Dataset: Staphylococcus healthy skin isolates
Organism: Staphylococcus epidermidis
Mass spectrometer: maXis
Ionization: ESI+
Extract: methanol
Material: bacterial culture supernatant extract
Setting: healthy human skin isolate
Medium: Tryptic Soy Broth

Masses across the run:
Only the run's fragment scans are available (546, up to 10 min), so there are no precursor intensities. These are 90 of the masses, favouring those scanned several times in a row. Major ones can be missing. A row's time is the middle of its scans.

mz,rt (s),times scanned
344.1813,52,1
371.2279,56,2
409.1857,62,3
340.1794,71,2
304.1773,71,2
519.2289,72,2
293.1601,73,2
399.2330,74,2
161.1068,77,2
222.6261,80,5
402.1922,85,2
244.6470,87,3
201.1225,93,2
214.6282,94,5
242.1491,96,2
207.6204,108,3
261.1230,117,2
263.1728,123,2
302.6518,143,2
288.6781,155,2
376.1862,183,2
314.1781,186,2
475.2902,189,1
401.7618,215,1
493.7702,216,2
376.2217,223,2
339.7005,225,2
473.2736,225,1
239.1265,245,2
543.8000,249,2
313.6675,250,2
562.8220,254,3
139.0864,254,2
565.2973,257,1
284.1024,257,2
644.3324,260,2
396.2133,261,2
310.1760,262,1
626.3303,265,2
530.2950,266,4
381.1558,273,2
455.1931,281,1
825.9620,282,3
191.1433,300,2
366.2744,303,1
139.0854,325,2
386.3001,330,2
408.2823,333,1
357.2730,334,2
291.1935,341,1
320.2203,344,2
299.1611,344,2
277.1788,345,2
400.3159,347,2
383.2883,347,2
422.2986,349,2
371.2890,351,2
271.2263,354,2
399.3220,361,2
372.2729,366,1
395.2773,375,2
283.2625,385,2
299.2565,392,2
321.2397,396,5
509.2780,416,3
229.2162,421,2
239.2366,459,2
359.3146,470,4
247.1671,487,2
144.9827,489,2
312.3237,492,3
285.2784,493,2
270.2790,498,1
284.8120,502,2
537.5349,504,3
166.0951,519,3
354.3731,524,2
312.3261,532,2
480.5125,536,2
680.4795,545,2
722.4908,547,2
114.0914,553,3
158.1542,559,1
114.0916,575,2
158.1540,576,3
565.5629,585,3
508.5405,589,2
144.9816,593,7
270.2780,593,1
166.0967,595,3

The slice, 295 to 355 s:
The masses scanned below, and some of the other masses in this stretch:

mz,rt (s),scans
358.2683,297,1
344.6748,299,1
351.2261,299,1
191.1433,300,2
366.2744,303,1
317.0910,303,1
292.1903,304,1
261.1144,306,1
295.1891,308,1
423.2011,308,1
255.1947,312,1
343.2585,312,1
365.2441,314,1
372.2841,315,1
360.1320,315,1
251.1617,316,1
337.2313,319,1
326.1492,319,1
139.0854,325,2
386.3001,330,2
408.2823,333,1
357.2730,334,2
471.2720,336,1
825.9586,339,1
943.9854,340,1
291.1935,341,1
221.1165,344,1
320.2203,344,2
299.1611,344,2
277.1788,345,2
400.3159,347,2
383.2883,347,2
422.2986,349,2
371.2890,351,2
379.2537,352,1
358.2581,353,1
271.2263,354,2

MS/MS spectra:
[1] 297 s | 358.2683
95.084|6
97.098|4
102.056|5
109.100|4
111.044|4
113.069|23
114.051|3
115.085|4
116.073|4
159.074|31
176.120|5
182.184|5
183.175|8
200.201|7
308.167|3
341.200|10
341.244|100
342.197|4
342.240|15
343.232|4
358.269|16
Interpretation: Ion C18H36N3O4+, likely [M+H]+ of C18H35N3O4; structure open.
Peaks: 358.269 = C18H36N3O4+ precursor; 342.240 = C17H32N3O4+; 341.244 = C18H33N2O4+; 200.201 = C12H26NO+; 183.175 = C12H23O+; 159.074 = C6H11N2O3+; 102.056 = C4H8NO2+; 95.084 = C7H11+
Possible structures for C18H35N3O4 [M+H]+ (probability): Citrulline-C12:0, CCCCCCCCCCCC(=O)NC(CCCNC(N)=O)C(=O)O (in silico): 0.15; other: 0.85

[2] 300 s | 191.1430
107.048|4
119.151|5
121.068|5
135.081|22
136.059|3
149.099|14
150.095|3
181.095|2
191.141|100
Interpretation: The ion is C13H19O+. This scan alone may not settle the call.

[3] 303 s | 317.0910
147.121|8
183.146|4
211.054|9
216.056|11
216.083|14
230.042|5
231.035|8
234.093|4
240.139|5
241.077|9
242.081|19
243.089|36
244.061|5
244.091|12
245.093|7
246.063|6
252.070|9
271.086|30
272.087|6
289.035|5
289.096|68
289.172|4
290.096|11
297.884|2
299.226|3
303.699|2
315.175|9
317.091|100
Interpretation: Ion C19H13N2O3+, likely [M+H]+ of C19H12N2O3; structure open.
Peaks: 317.091 = C19H13N2O3+ precursor; 289.096 = C18H13N2O2+; 271.086 = C18H11N2O+; 241.077 = C17H9N2+; 234.093 = C16H12NO+
Possible structures for C19H12N2O3 [M+H]+ (probability): 1-benzoyl-9H-pyrido[3,4-b]indole-3-carboxylic acid, O=C(O)c1cc2c([nH]c3ccccc32)c(C(=O)c2ccccc2)n1: 0.16; other: 0.84

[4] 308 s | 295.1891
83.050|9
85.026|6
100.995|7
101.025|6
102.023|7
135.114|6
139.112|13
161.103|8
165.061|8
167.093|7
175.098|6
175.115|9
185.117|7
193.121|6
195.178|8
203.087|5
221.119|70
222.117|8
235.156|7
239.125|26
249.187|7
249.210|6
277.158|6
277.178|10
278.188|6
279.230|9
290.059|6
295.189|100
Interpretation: The ion is C17H27O4+.
Peaks: 295.189 = C17H27O4+ precursor; 277.178 = C17H25O3+; 249.187 = C16H25O2+; 239.125 = C13H19O4+; 221.119 = C13H17O3+; 193.121 = C12H17O2+; 185.117 = C10H17O3+; 139.112 = C9H15O+; 101.025 = C4H5O3+; 85.026 = C4H5O2+; 83.050 = C5H7O+

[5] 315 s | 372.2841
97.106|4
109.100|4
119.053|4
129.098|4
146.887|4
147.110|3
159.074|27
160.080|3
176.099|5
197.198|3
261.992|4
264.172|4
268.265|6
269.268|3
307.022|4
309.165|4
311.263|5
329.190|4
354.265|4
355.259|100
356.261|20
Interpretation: Ion C19H38N3O4+, likely [M+H]+ of C19H37N3O4; structure open. This scan alone may not settle the call.
Peaks: 355.259 = C19H35N2O4+; 268.265 = C17H34NO+

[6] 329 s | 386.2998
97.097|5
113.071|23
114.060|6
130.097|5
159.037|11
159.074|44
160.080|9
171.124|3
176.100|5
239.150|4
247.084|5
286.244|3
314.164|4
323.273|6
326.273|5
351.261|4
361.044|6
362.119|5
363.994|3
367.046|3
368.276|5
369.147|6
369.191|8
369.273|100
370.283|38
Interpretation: Ion C20H40N3O4+, likely [M+H]+ of C20H39N3O4; structure open. This scan alone may not settle the call.
Peaks: 369.273 = C20H37N2O4+; 351.261 = C20H35N2O3+; 130.097 = C5H12N3O+; 113.071 = C5H9N2O+

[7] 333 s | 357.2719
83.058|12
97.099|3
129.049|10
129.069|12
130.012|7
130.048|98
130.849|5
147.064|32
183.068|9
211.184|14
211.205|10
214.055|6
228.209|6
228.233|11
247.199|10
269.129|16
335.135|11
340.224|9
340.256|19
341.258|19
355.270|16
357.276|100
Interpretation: Tentatively Gln-C14:0, CCCCCCCCCCCCCC(=O)NC(CCC(N)=O)C(=O)O or a related isomer (C19H36N2O4, [M+H]+).
Peaks: 247.199 = C12H27N2O3+; 228.233 = C14H30NO+; 211.205 = C14H27O+; 147.064 = C6H11O4+; 130.048 = C5H8NO3+; 130.012 = C4H4NO4+; 129.069 = C10H9+
Possible structures for C19H36N2O4 [M+H]+ (probability): Gln-C14:0, CCCCCCCCCCCCCC(=O)NC(CCC(N)=O)C(=O)O: 0.17; 5-amino-5-oxo-4-(tetradecanoylamino)pentanoic acid, CCCCCCCCCCCCCC(=O)NC(CCC(=O)O)C(N)=O: 0.05; other: 0.78

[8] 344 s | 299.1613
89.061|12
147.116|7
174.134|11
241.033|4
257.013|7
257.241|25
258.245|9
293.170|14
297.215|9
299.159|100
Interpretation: Ion formula probably C17H24NaO3+. This ion alone may not settle the call.

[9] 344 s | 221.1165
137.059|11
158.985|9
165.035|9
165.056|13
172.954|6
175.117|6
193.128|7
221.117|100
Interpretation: Ion formula probably C13H17O3+.

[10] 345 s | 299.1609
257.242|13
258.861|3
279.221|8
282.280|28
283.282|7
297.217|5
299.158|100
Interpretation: Ion formula probably C17H24NaO3+. This ion alone may not settle the call.

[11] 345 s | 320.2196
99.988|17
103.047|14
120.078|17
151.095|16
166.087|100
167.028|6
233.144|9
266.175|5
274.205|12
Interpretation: Tentatively Phe-C10:0, CCCCCCCCCC(=O)NC(Cc1ccccc1)C(=O)O (C19H29NO3, [M+H]+).
Peaks: 266.175 = C15H24NO3+; 166.087 = C9H12NO2+
Possible structures for C19H29NO3 [M+H]+ (probability): Phe-C10:0, CCCCCCCCCC(=O)NC(Cc1ccccc1)C(=O)O: 0.57; other: 0.43

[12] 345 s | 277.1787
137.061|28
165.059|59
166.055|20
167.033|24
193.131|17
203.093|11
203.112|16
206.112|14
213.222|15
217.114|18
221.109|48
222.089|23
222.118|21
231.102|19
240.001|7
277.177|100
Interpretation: Ion formula probably C17H25O3+. This scan alone may not settle the call. Some main peaks are unassigned, so the spectrum may be mixed.

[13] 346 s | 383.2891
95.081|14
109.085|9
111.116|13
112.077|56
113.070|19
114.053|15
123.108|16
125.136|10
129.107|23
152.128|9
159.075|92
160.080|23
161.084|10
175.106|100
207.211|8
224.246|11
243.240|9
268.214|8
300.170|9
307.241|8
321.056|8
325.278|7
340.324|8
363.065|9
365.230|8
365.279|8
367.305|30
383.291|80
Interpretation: Ion formula probably C21H39N2O4+.
Peaks: 383.291 = C21H39N2O4+ precursor; 365.279 = C21H37N2O3+; 307.241 = C18H31N2O2+; 243.240 = C14H31N2O+; 207.211 = C15H27+; 175.106 = C7H15N2O3+; 159.075 = C6H11N2O3+; 114.053 = C5H8NO2+; 113.070 = C5H9N2O+; 112.077 = C6H10NO+; 111.116 = C8H15+

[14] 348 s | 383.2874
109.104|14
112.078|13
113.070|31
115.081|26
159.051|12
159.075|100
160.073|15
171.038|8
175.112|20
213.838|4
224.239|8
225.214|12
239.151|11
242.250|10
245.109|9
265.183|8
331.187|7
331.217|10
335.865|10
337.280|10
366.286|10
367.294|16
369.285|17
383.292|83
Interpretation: Ion formula probably C21H39N2O4+. This scan alone may not settle the call.
Peaks: 383.292 = C21H39N2O4+ precursor; 242.250 = C15H32NO+; 224.239 = C15H30N+; 175.112 = C12H15O+; 171.038 = C6H7N2O4+; 159.075 = C6H11N2O3+; 113.070 = C5H9N2O+

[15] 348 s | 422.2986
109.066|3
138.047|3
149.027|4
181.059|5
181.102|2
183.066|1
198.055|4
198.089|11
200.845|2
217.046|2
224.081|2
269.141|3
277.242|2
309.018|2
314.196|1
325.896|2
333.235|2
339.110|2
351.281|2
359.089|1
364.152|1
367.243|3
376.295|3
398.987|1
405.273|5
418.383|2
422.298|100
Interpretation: Ion C21H41N3NaO4+, likely [M+Na]+ of C21H41N3O4; structure open. This ion alone may not settle the call.
Peaks: 422.298 = C21H41N3NaO4+ precursor; 405.273 = C21H38N2NaO4+; 376.295 = C20H39N3NaO2+; 181.102 = C14H13+; 109.066 = C7H9O+

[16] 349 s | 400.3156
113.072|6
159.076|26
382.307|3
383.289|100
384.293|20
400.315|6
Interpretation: Comes out with scan 15, and the two masses fit one molecule, C21H41N3O4, as [M+Na]+ there and [M+H]+ here. That would make the ion C21H42N3O4+.
Peaks: 400.315 = C21H42N3O4+ precursor; 383.289 = C21H39N2O4+; 159.076 = C6H11N2O3+; 113.072 = C5H9N2O+
Possible structures for C21H41N3O4 [M+H]+ (probability): Citrulline-C15:0, CCCCCCCCCCCCCCC(=O)NC(CCCNC(N)=O)C(=O)O (in silico): 0.09; other: 0.91

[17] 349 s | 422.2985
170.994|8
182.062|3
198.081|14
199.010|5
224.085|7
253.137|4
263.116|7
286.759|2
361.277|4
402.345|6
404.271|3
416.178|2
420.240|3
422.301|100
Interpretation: The ion is C21H41N3NaO4+. This ion alone may not settle the call.

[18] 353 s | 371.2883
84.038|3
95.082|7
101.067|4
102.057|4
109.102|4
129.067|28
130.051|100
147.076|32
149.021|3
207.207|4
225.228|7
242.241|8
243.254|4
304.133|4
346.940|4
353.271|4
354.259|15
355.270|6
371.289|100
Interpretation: The ion is C20H39N2O4+. This scan alone may not settle the call.
Peaks: 371.289 = C20H39N2O4+ precursor; 354.259 = C20H36NO4+; 147.076 = C5H11N2O3+; 130.051 = C5H8NO3+; 129.067 = C5H9N2O2+

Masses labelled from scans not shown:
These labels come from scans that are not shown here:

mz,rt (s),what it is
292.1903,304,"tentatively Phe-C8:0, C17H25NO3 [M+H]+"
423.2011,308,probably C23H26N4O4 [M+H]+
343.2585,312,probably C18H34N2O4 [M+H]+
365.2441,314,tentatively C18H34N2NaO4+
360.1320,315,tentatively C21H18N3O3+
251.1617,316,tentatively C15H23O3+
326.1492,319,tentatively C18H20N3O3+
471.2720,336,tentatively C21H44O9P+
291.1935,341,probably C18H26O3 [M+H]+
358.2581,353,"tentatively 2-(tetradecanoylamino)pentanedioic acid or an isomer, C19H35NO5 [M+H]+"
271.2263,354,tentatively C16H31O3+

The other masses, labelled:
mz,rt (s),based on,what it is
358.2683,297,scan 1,probably C18H35N3O4 [M+H]+
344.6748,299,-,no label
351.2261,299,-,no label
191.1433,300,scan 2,probably C13H19O+
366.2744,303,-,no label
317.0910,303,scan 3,probably C19H12N2O3 [M+H]+
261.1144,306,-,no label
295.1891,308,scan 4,C17H27O4+
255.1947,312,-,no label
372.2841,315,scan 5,probably C19H37N3O4 [M+H]+
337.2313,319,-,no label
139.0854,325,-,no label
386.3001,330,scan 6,probably C20H39N3O4 [M+H]+
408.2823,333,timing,probably [M+Na]+ of the molecule that gives 386.3001 (C20H39N3O4)
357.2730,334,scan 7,"tentatively Gln-C14:0 or an isomer, C19H36N2O4 [M+H]+"
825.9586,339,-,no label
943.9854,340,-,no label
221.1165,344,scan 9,tentatively C13H17O3+
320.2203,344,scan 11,"tentatively Phe-C10:0, C19H29NO3 [M+H]+"
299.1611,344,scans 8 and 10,tentatively C17H24NaO3+
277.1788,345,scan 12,tentatively C17H25O3+ (the spectrum may be mixed)
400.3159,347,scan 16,probably C21H41N3O4 [M+H]+
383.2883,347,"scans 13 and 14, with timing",probably [M+H-NH3]+ of the molecule that gives 400.3159 (C21H41N3O4)
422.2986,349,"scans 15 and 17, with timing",probably [M+Na]+ of the molecule that gives 400.3159 (C21H41N3O4)
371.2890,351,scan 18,probably C20H39N2O4+
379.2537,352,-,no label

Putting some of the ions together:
- At 330 s, 2 masses probably come from one molecule, C20H39N3O4: 386.3001 [M+H]+ and 408.2823 [M+Na]+.
- At 347 s, 3 masses probably come from one molecule, C21H41N3O4: 400.3159 [M+H]+, 422.2986 [M+Na]+ and 383.2883 [M+H-NH3]+.